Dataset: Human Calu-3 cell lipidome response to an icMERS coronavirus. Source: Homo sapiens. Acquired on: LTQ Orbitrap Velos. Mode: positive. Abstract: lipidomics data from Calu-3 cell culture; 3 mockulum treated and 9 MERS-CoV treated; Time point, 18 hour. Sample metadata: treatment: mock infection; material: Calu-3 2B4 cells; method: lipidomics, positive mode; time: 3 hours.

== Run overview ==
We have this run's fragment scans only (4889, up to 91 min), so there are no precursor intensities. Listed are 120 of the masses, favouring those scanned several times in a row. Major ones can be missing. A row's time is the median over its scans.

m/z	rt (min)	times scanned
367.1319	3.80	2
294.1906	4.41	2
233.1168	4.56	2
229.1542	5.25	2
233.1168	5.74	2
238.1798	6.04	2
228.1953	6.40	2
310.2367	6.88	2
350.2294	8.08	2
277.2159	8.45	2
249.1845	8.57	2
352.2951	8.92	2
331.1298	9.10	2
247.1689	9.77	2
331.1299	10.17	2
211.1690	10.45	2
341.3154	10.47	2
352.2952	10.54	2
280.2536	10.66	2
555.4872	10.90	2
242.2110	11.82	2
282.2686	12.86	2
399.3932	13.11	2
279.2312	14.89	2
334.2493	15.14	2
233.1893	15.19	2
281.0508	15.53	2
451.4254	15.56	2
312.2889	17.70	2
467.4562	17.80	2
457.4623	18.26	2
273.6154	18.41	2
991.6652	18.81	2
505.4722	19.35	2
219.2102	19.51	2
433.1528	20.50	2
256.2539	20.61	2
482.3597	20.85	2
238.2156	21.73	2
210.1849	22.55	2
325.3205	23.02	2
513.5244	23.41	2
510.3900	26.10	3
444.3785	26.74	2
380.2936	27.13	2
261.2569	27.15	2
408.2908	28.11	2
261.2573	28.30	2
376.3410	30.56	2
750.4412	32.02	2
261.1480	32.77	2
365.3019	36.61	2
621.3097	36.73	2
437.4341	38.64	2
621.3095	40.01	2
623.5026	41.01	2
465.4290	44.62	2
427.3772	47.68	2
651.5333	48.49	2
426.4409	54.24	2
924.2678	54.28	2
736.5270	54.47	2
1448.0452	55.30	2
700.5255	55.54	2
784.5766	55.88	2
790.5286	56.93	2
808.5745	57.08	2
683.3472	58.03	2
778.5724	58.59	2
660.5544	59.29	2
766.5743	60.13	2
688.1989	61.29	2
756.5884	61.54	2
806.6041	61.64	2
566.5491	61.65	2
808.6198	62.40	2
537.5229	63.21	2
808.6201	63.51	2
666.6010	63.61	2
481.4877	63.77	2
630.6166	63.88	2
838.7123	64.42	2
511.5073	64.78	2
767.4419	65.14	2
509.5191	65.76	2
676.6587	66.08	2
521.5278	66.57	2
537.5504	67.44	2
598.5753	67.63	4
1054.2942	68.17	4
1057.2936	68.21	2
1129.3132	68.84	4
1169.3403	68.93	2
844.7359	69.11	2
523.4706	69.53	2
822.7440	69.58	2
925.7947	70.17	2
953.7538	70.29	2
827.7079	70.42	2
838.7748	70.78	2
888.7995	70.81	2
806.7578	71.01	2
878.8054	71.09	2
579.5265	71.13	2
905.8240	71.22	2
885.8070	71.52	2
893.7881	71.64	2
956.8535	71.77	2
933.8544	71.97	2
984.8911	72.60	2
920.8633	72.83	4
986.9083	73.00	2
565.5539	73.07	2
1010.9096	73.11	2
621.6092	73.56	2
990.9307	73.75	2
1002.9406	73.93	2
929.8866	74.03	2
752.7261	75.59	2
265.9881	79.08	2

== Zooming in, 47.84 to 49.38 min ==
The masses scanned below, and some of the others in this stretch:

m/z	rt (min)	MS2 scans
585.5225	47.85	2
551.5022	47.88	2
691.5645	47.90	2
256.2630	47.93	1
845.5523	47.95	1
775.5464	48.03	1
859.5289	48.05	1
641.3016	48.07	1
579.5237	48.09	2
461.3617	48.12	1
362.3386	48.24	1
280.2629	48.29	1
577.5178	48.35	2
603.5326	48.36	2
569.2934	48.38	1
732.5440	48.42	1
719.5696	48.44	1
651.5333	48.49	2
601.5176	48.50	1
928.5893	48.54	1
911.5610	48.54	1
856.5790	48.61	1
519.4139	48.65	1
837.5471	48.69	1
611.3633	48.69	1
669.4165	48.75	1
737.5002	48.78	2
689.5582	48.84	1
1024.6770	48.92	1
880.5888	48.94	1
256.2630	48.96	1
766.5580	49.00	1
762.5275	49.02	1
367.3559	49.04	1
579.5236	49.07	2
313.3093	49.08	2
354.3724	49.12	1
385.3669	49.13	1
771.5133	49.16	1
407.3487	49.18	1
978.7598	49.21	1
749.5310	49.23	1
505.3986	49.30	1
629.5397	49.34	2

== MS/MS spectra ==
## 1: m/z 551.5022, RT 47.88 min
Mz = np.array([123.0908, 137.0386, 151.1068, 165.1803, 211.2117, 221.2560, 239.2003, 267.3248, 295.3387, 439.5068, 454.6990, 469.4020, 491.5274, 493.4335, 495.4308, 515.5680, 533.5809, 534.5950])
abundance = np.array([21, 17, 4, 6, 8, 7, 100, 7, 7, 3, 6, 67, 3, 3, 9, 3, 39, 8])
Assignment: Ion formula probably C35H67O4+.

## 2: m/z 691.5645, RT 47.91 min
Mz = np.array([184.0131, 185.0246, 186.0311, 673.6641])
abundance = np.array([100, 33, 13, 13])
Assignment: Likely inorganic or metal-containing ion. A better scan would help confirm this.

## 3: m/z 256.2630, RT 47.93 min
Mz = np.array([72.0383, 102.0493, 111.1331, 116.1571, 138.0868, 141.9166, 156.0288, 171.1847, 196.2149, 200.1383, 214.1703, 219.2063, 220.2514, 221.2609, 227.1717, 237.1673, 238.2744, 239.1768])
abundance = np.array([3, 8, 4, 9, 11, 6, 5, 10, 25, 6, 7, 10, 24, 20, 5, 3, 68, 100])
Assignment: Ion formula probably C16H34NO+. A better scan would help confirm this. Some main peaks are unassigned, so the spectrum may be mixed.

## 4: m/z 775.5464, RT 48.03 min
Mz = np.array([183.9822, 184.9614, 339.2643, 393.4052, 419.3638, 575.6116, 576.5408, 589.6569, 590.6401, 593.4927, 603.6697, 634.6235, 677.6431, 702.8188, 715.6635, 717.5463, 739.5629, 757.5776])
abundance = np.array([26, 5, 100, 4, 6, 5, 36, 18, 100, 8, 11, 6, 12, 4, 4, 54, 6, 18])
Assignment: Ion formula probably C42H80O10P+. A better scan would help confirm this.

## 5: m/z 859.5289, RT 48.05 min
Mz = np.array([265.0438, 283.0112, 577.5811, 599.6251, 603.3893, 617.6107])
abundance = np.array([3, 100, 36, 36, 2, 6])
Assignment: Ion formula probably C43H81NaO13P+. A better scan would help confirm this.

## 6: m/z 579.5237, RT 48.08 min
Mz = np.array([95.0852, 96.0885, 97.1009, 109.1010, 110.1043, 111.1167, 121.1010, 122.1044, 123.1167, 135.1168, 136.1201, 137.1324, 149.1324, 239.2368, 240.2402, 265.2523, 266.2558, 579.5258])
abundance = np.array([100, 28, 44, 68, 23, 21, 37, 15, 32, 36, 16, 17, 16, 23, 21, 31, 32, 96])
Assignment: By mass alone: 149.1324 C11H17+, 137.1324 C10H17+, 135.1168 C10H15+, 123.1167 C9H15+, 121.1010 C9H13+, 111.1167 C8H15+, 109.1010 C8H13+, 97.1009 C7H13+, 95.0852 C7H11+. Ranked ion formulas (unconfirmed): C39H67N2O+, score 0.10. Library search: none.

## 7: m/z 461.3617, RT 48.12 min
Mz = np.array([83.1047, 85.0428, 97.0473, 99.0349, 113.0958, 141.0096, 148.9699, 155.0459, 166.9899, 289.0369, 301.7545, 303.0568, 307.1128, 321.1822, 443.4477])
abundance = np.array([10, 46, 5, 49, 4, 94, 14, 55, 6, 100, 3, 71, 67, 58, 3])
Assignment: Ion formula probably C29H49O4+. Another ion of the same compound would help confirm this. Some main peaks are unassigned, so the spectrum may be mixed.

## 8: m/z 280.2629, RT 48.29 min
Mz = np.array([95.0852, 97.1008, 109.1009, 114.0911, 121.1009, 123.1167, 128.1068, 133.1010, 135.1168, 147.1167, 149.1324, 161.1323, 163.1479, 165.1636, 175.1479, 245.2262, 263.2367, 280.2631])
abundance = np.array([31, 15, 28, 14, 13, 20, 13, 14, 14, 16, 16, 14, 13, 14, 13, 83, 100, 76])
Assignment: C18H34NO+; most likely C18H33NO as [M+H]+. No structure assigned. Class: Fatty Acyls.
Peaks: 95.0852: C7H11+; 97.1008: C7H13+; 109.1009: C8H13+; 114.0911: C6H12NO+; 121.1009: C9H13+; 123.1167: C9H15+; 128.1068: C7H14NO+; 133.1010: C10H13+; 135.1168: C10H15+; 147.1167: C11H15+; 149.1324: C11H17+; 163.1479: C12H19+; 165.1636: C12H21+; 245.2262: C18H29+ (H2O + NH3 lost); 263.2367: C18H31O+ (NH3 lost); 280.2631: C18H34NO+ (precursor)

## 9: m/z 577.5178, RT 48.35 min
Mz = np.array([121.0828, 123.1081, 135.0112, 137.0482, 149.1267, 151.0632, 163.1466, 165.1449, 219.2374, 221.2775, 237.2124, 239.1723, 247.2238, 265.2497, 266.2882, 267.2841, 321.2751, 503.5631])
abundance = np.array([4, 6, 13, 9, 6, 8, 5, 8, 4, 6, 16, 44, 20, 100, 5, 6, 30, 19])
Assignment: Ion formula probably C37H69O4+. A better scan would help confirm this. Some main peaks are unassigned, so the spectrum may be mixed.

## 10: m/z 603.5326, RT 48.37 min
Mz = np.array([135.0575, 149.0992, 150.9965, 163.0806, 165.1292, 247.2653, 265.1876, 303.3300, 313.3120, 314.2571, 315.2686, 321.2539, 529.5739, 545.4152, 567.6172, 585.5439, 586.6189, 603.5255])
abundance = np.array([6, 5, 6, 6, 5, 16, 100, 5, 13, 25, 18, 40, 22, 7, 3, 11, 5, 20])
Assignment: Ion formula probably C39H71O4+. Some main peaks are unassigned, so the spectrum may be mixed.

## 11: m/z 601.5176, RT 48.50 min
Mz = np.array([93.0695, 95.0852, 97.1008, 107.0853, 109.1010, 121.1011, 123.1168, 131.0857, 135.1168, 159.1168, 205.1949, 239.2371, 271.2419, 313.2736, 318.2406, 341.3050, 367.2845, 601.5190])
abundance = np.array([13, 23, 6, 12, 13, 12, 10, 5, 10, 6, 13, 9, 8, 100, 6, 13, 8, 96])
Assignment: C39H69O4+; most likely C39H70O5 as [M+H-H2O]+. No structure assigned. Class: Glycerolipids.
Peaks: 93.0695: C7H9+; 95.0852: C7H11+; 97.1008: C7H13+; 107.0853: C8H11+; 109.1010: C8H13+; 121.1011: C9H13+; 123.1168: C9H15+; 131.0857: C10H11+; 135.1168: C10H15+; 159.1168: C12H15+; 205.1949: C15H25+; 239.2371: C16H31O+; 271.2419: C20H31+; 313.2736: C19H37O3+; 341.3050: C21H41O3+; 367.2845: C22H39O4+; 601.5190: C39H69O4+ (precursor)

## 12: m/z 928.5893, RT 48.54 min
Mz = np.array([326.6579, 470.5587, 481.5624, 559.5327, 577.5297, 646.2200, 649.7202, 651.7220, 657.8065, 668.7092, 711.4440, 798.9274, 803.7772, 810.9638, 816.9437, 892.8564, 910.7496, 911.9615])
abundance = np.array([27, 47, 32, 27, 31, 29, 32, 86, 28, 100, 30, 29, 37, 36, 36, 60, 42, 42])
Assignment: Ion formula C49H87NO13P+; adduct and structure open. Another ion of the same compound would help confirm this. Some main peaks are unassigned, so the spectrum may be mixed.

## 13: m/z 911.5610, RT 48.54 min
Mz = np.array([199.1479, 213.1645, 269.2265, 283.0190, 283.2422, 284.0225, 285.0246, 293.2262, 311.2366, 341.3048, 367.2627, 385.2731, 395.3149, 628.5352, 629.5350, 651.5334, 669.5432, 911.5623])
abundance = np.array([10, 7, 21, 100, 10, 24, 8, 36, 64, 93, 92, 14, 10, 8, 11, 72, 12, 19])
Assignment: Ion formula C49H84O13P+; adduct and structure open. Class: Glycerophospholipids.
Peaks: 199.1479: C15H19+; 213.1645: C16H21+; 269.2265: C20H29+; 283.2422: C21H31+; 293.2262: C22H29+; 311.2366: C22H31O+; 341.3048: C21H41O3+; 367.2627: C25H35O2+; 385.2731: C25H37O3+; 395.3149: C24H43O4+; 629.5350: C37H73O7+; 911.5623: C49H84O13P+ (precursor)

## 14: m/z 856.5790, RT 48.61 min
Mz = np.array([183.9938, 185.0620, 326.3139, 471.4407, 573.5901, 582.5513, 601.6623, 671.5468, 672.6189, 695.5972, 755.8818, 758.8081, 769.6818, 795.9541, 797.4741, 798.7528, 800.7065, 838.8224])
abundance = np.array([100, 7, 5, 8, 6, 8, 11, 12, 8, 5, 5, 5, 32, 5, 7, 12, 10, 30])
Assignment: Ion formula probably C43H85NO13P+. What was isolated is the M+2 isotope of that ion.

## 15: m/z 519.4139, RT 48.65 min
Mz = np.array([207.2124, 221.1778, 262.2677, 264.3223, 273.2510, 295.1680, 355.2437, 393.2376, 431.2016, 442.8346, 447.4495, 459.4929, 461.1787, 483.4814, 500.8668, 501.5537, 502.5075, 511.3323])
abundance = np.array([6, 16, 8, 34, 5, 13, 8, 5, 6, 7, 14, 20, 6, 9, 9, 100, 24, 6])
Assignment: Ion formula probably C31H55N2O4+. A better scan would help confirm this. Some main peaks are unassigned, so the spectrum may be mixed.

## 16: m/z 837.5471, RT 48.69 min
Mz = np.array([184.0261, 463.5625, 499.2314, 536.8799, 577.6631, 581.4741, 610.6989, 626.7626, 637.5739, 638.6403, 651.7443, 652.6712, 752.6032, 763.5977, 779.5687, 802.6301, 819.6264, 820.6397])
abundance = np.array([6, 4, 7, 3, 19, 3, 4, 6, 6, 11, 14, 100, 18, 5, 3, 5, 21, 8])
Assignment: Ion formula probably C43H82O13P+. Another ion of the same compound would help confirm this. Some main peaks are unassigned, so the spectrum may be mixed.

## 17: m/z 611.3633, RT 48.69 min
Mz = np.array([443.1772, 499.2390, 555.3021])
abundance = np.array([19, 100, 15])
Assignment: Ion formula probably C40H52O3P+. Class: Benzene and substituted derivatives.
Structure candidates for C40H51O3P [M+H]+, most likely first: CC(C)(C)c1ccc(OP(Oc2ccc(-c3ccccc3)cc2)Oc2ccc(C(C)(C)C)cc2C(C)(C)C)c(C(C)(C)C)c1 (in silico) 0.10; not listed 0.90
Peaks: 443.1772: C28H28O3P+; 499.2390: C32H36O3P+; 555.3021: C36H44O3P+ (C4H8 lost)

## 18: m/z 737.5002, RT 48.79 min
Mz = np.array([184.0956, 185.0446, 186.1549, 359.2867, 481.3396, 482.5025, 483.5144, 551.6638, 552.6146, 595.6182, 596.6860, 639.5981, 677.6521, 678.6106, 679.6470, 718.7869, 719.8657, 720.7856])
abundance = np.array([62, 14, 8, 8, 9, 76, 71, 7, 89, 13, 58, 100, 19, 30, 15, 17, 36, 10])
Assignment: Ion formula probably C44H70N2O5P+. Another ion of the same compound would help confirm this. Some main peaks are unassigned, so the spectrum may be mixed.

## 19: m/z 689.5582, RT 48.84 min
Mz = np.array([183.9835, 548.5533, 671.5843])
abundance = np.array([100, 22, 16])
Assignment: Likely inorganic or metal-containing ion.

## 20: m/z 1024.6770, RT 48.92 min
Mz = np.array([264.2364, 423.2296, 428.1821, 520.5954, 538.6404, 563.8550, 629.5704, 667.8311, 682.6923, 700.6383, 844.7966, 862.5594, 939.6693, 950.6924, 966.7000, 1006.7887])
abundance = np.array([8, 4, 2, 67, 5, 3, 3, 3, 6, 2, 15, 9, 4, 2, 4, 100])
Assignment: Ion formula probably C52H98NO18+. A better scan would help confirm this. Some main peaks are unassigned, so the spectrum may be mixed.

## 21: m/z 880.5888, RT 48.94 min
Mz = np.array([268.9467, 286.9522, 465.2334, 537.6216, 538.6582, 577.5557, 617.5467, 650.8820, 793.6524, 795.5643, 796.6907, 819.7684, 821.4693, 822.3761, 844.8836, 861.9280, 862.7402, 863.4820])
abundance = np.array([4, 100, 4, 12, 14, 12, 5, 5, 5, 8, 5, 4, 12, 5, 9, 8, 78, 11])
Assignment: Ion formula probably C45H87NO13P+. Some main peaks are unassigned, so the spectrum may be mixed.

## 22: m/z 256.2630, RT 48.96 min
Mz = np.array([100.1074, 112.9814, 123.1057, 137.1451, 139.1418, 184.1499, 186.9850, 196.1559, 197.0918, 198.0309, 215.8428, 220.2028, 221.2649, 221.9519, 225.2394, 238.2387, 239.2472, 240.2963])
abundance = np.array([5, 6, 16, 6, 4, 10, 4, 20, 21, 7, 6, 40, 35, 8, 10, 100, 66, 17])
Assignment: Ion formula probably C16H34NO+. A better scan would help confirm this. Some main peaks are unassigned, so the spectrum may be mixed.

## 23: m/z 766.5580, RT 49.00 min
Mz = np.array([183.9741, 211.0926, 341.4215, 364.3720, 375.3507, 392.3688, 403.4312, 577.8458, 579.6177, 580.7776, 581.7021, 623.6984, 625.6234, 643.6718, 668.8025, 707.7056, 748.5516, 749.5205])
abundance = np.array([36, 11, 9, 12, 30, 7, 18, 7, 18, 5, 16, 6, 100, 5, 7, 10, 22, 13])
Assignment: Ion formula probably C40H81NO10P+. A better scan would help confirm this.

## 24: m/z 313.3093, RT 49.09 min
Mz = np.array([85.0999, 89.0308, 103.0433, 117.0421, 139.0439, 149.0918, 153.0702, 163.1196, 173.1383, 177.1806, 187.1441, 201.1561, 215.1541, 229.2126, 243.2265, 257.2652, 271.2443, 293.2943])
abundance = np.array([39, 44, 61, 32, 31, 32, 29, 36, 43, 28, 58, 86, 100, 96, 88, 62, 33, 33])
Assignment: Ion formula probably C20H41O2+. Some main peaks are unassigned, so the spectrum may be mixed.

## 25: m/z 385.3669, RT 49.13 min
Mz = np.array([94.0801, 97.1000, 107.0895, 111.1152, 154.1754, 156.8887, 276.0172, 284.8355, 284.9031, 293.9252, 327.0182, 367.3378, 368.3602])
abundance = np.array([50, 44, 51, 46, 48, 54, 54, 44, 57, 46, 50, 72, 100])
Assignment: Ion formula probably C24H49O3+. Another ion of the same compound would help confirm this.

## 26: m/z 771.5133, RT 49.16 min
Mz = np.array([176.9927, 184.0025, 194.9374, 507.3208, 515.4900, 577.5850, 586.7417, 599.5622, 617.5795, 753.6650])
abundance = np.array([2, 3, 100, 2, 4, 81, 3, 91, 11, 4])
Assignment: Ion formula probably C40H77NaO10P+. A better scan would help confirm this.

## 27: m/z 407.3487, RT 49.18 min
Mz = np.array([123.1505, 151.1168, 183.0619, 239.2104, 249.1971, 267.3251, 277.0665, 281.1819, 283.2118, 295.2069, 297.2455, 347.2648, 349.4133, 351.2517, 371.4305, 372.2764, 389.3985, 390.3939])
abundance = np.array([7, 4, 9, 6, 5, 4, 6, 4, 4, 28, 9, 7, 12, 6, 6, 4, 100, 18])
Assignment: Ion formula probably C24H48NaO3+. A better scan would help confirm this. Some main peaks are unassigned, so the spectrum may be mixed.

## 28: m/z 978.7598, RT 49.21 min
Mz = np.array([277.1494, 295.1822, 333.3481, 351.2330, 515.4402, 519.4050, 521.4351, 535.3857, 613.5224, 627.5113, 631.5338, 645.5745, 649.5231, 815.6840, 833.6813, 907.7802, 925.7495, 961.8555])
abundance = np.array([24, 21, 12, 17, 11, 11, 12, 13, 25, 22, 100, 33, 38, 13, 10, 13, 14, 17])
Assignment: Ion formula probably C57H104NO11+. A better scan would help confirm this.

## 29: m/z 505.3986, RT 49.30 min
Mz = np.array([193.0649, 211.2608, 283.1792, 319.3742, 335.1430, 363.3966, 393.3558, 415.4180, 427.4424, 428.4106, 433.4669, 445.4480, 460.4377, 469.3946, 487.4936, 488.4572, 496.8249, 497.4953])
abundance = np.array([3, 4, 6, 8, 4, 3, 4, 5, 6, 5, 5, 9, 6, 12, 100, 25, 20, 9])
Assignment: Likely siloxane background ion. A better scan would help confirm this.

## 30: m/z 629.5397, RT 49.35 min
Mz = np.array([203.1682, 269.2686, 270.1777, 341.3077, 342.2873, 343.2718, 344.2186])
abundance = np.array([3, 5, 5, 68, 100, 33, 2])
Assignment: Ion formula probably C41H71O4+. What was isolated is the M+2 isotope of that ion.

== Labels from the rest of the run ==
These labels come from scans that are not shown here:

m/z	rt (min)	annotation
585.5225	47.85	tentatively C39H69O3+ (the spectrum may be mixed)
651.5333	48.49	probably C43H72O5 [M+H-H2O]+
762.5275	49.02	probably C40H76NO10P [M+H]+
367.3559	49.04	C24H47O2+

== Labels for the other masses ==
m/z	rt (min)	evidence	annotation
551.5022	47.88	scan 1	tentatively C35H67O4+
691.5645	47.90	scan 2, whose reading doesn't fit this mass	unknown
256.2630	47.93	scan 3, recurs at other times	tentatively C16H34NO+ (the spectrum may be mixed) (perhaps background, or a peak's tail)
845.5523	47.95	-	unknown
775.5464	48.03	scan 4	tentatively C42H80O10P+
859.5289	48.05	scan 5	tentatively C43H81NaO13P+
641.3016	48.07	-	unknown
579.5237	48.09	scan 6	unknown
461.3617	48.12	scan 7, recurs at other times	tentatively C29H49O4+ (the spectrum may be mixed) (perhaps background, or a peak's tail)
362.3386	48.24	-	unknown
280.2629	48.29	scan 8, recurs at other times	probably C18H33NO [M+H]+ (perhaps background, or a peak's tail)
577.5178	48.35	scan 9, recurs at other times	tentatively C37H69O4+ (the spectrum may be mixed) (perhaps background, or a peak's tail)
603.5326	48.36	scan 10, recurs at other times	tentatively C39H71O4+ (the spectrum may be mixed) (perhaps background, or a peak's tail)
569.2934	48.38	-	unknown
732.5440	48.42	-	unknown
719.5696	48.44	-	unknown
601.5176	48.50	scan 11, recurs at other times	probably C39H70O5 [M+H-H2O]+ (perhaps background, or a peak's tail)
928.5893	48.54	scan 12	probably C49H87NO13P+ (the spectrum may be mixed)
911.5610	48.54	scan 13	C49H84O13P+
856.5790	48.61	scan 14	perhaps an isotope peak of C43H85NO13P+
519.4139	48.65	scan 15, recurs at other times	tentatively C31H55N2O4+ (the spectrum may be mixed) (perhaps background, or a peak's tail)
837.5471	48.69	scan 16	tentatively C43H82O13P+ (the spectrum may be mixed)
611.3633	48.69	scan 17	tentatively C40H52O3P+
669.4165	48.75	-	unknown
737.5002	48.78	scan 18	tentatively C44H70N2O5P+ (the spectrum may be mixed)
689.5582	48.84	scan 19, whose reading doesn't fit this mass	unknown
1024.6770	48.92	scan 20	tentatively C52H98NO18+ (the spectrum may be mixed)
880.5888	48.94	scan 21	tentatively C45H87NO13P+ (the spectrum may be mixed)
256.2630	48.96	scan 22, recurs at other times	tentatively C16H34NO+ (the spectrum may be mixed) (perhaps background, or a peak's tail)
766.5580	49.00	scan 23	tentatively C40H81NO10P+
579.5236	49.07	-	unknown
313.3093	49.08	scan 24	tentatively C20H41O2+ (the spectrum may be mixed)
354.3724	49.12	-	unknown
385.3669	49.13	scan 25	tentatively C24H49O3+
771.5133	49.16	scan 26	tentatively C40H77NaO10P+
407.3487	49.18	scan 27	tentatively C24H48NaO3+ (the spectrum may be mixed)
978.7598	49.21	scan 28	tentatively C57H104NO11+
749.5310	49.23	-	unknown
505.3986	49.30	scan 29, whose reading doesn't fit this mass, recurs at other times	unknown (perhaps background, or a peak's tail)
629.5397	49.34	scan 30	perhaps an isotope peak of C41H71O4+